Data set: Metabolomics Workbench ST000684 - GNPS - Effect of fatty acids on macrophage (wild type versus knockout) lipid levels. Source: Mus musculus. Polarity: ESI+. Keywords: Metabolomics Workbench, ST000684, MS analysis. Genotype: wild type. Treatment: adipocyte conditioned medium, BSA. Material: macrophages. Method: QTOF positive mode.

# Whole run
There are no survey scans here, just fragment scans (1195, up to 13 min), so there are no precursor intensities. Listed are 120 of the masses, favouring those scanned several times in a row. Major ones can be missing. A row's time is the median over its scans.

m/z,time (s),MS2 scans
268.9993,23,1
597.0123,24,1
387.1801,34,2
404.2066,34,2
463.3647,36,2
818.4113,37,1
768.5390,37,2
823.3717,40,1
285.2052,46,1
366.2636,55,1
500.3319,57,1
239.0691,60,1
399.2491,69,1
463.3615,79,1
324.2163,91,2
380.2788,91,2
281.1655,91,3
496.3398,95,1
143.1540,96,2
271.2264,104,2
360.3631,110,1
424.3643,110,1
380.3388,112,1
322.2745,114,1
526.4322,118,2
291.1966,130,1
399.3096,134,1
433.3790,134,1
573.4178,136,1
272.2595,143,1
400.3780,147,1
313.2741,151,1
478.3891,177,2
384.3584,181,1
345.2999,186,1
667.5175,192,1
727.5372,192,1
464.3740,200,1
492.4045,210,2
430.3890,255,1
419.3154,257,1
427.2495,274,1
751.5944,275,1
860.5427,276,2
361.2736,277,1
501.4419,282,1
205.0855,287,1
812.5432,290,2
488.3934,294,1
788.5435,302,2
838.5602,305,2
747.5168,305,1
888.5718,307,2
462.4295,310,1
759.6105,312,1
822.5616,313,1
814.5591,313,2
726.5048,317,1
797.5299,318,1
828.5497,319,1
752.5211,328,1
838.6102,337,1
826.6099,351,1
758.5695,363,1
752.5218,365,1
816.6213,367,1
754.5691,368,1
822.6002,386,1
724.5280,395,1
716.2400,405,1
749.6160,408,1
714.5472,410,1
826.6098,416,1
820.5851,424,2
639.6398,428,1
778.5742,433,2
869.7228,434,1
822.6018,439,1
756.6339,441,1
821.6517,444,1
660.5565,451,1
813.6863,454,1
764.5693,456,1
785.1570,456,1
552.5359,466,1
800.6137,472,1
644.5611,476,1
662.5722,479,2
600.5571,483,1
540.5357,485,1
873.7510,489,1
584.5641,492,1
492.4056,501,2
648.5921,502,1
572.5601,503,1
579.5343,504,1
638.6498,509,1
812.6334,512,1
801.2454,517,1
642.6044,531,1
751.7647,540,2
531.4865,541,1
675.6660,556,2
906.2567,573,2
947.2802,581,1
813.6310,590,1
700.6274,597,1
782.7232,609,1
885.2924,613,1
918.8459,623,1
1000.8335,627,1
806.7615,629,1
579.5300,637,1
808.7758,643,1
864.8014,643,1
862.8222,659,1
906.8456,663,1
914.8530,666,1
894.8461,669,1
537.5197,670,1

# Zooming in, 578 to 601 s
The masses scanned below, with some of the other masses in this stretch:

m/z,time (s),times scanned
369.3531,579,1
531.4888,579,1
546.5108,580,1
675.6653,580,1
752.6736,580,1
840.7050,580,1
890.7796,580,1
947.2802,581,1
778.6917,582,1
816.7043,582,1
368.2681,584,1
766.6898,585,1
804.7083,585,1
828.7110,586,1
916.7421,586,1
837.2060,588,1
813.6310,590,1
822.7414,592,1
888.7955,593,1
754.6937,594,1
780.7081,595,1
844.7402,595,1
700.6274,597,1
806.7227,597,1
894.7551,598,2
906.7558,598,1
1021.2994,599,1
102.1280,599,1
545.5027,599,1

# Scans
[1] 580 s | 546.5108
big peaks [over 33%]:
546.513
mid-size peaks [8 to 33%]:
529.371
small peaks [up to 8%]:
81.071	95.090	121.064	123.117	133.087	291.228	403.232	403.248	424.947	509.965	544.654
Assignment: By mass alone: 133.087 C6H13O3+, 123.117 C9H15+, 81.071 C6H9+. No formula scored well. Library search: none.

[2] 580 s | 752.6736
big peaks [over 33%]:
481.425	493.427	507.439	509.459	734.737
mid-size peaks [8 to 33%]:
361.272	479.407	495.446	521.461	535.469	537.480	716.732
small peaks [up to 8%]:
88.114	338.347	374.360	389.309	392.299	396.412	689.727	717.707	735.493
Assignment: Lipid: TG 43:1 (C46H86O6, [M+NH4]+).
Peak formulas, by exact mass: 361.272 C23H37O3+; 392.299 C20H42NO6+; 479.407 C30H55O4+; 481.425 C30H57O4+; 493.427 C31H57O4+; 507.439 C32H59O4+; 535.469 C34H63O4+

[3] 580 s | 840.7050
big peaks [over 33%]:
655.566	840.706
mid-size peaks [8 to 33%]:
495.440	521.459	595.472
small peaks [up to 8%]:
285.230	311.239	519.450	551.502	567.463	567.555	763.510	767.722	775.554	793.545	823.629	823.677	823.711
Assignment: The ion is C53H94NO6+. A better scan would help confirm this. Confidence 0.94.
Peak formulas, by exact mass: 495.440 C31H59O4+; 551.502 C35H67O4+; 567.463 C34H63O6+; 595.472 C39H63O4+; 655.566 C43H75O4+ (loss of C10H19NO2); 823.677 C53H91O6+ (loss of NH3); 840.706 precursor

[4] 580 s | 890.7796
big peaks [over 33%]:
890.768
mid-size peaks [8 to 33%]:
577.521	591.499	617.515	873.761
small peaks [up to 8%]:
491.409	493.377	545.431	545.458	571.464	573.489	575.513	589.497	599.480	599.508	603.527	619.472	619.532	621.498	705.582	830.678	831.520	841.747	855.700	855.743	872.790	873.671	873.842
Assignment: Tentative composition C55H104NO7+.
Peak formulas, by exact mass: 491.409 C31H55O4+; 493.377 C29H51NO5+•; 545.458 C35H61O4+; 573.489 C37H65O4+; 577.521 C37H69O4+; 591.499 C37H67O5+; 617.515 C39H69O5+; 619.532 C39H71O5+; 621.498 C37H67NO6+•; 855.743 C55H99O6+ (loss of H2O + NH3)

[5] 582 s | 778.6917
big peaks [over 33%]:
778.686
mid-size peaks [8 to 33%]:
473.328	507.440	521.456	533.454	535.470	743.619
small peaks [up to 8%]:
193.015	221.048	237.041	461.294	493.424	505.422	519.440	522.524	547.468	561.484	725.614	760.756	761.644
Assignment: Lipid: TG 45:2 (C48H88O6, [M+NH4]+).
Peak formulas, by exact mass: 493.424 C31H57O4+; 505.422 C32H57O4+; 507.440 C32H59O4+; 519.440 C33H59O4+; 521.456 C33H61O4+; 522.524 C34H68NO2+; 533.454 C34H61O4+; 535.470 C34H63O4+; 547.468 C35H63O4+; 561.484 C36H65O4+; 778.686 precursor

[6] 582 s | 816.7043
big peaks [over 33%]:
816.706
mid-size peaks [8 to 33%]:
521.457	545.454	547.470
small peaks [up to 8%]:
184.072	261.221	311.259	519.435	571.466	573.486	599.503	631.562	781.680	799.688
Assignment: triacylglycerol; TG 48:4; C51H90O6; [M+NH4]+. Only the total of carbons and double bonds is known.
Peak formulas, by exact mass: 261.221 C18H29O+; 311.259 C19H35O3+; 521.457 C33H61O4+; 545.454 C35H61O4+; 547.470 C35H63O4+; 573.486 C37H65O4+; 599.503 C39H67O4+; 631.562 C41H75O4+ (loss of C10H19NO2); 816.706 precursor

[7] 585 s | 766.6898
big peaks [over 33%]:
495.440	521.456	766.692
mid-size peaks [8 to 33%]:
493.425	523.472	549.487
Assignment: Lipid: TG 44:1 (C47H88O6, [M+NH4]+).
Peak formulas, by exact mass: 493.425 C31H57O4+; 495.440 C31H59O4+; 521.456 C33H61O4+; 523.472 C33H63O4+; 549.487 C35H65O4+; 766.692 precursor

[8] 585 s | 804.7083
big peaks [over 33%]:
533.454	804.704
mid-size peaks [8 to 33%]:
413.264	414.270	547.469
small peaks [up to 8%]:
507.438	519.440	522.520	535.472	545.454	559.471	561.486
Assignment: triacylglycerol; TG 47:3; C50H90O6; [M+NH4]+.
Peak formulas, by exact mass: 507.438 C32H59O4+; 519.440 C33H59O4+; 533.454 C34H61O4+; 535.472 C34H63O4+; 545.454 C35H61O4+; 547.469 C35H63O4+; 559.471 C36H63O4+; 561.486 C36H65O4+; 804.704 precursor

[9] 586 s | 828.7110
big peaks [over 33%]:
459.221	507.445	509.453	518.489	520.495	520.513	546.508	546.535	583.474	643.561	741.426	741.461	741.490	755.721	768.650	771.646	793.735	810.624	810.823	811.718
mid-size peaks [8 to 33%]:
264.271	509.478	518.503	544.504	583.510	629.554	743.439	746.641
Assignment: Tentative composition C52H94NO6+.

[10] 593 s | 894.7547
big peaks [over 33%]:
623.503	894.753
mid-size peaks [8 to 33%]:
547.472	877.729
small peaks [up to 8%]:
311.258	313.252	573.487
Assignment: triacylglycerol; TG 54:7; C57H96O6; [M+NH4]+.
Peak formulas, by exact mass: 311.258 C19H35O3+; 313.252 C22H33O+; 547.472 C35H63O4+; 573.487 C37H65O4+; 623.503 C41H67O4+; 877.729 C57H97O6+ (loss of NH3); 894.753 precursor

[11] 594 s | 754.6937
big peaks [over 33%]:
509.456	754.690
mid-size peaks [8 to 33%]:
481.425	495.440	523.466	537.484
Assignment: Lipid: TG 43:0 (C46H88O6, [M+NH4]+).
Peak formulas, by exact mass: 481.425 C30H57O4+; 495.440 C31H59O4+; 509.456 C32H61O4+; 537.484 C34H65O4+; 754.690 precursor

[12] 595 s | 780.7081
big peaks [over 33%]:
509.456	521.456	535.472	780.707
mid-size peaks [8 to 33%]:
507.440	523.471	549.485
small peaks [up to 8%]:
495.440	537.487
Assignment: [M+NH4]+ of TG 45:1, C48H90O6 (rule-based lipid annotation).
Peak formulas, by exact mass: 495.440 C31H59O4+; 507.440 C32H59O4+; 509.456 C32H61O4+; 521.456 C33H61O4+; 523.471 C33H63O4+; 535.472 C34H63O4+; 537.487 C34H65O4+; 549.485 C35H65O4+; 780.707 precursor

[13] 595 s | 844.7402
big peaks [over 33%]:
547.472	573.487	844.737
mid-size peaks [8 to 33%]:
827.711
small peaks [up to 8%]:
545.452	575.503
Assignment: [M+NH4]+ of TG 50:4, C53H94O6 (rule-based lipid annotation).
Peak formulas, by exact mass: 547.472 C35H63O4+; 573.487 C37H65O4+; 575.503 C37H67O4+; 827.711 C53H95O6+ (loss of NH3); 844.737 precursor

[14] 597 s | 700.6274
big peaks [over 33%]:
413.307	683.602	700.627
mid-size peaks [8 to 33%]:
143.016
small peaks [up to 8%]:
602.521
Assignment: [M+NH4]+ of C42H82O4S; a weak lead is octadecyl 3-(3-octadecoxy-3-oxopropyl)sulfanylpropanoate, CCCCCCCCCCCCCCCCCCOC(=O)CCSCCC(=O)OCCCCCCCCCCCCCCCCCC or something close to it. Confidence 0.52.
Peak formulas, by exact mass: 143.016 C6H7O2S+; 683.602 C42H83O4S+ (loss of NH3); 700.627 precursor

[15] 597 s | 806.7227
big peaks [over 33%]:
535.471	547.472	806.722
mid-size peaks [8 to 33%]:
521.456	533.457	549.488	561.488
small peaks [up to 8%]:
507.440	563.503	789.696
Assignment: [M+NH4]+ of TG 47:2, C50H92O6 (rule-based lipid annotation).
Peak formulas, by exact mass: 507.440 C32H59O4+; 521.456 C33H61O4+; 533.457 C34H61O4+; 535.471 C34H63O4+; 547.472 C35H63O4+; 549.488 C35H65O4+; 561.488 C36H65O4+; 563.503 C36H67O4+; 789.696 C50H93O6+ (loss of NH3); 806.722 precursor

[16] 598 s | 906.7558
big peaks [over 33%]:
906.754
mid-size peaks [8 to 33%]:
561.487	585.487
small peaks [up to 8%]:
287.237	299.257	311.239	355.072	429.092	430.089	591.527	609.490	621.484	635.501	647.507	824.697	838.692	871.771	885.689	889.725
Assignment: triacylglycerol; TG 55:8; C58H96O6; [M+NH4]+. Sum composition; the individual chains are not resolved.
Peak formulas, by exact mass: 287.237 C20H31O+; 299.257 C18H35O3+; 561.487 C36H65O4+; 585.487 C38H65O4+; 609.490 C40H65O4+; 621.484 C41H65O4+; 635.501 C42H67O4+; 838.692 C53H92NO6+ (loss of C5H8); 889.725 C58H97O6+ (loss of NH3); 906.754 precursor

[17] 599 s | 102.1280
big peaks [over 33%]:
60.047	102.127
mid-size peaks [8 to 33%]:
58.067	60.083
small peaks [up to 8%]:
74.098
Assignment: Tentative composition C6H16N+. Some main peaks are unassigned, so the spectrum may be mixed.

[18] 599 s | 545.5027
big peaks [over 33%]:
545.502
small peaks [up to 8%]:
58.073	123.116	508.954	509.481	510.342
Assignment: Losses from the precursor: 2 H2O to 509.481. By mass alone: 123.116 C9H15+. No formula scored well. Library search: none.

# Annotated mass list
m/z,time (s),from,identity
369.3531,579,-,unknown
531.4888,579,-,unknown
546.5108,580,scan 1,unknown
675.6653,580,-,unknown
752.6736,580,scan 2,"TG 43:1, C46H86O6 [M+NH4]+"
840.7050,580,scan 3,probably C53H94NO6+
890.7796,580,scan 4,tentatively C55H104NO7+
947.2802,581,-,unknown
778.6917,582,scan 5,"TG 45:2, C48H88O6 [M+NH4]+"
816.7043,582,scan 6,"TG 48:4, C51H90O6 [M+NH4]+"
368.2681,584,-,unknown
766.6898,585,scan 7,"TG 44:1, C47H88O6 [M+NH4]+"
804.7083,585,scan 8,"TG 47:3, C50H90O6 [M+NH4]+"
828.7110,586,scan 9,tentatively C52H94NO6+
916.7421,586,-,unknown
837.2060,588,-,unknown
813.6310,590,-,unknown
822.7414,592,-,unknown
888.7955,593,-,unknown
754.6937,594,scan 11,"TG 43:0, C46H88O6 [M+NH4]+"
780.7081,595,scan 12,"TG 45:1, C48H90O6 [M+NH4]+"
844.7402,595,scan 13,"TG 50:4, C53H94O6 [M+NH4]+"
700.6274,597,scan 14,"tentatively octadecyl 3-(3-octadecoxy-3-oxopropyl)sulfanylpropanoate or an isomer, C42H82O4S [M+NH4]+, usually a lab contaminant"
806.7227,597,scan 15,"TG 47:2, C50H92O6 [M+NH4]+"
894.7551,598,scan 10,"TG 54:7, C57H96O6 [M+NH4]+"
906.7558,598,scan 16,"TG 55:8, C58H96O6 [M+NH4]+"
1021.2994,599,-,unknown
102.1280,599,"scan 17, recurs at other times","tentatively C6H16N+ (the spectrum may be mixed) (perhaps background, or a peak's tail)"
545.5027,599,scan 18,unknown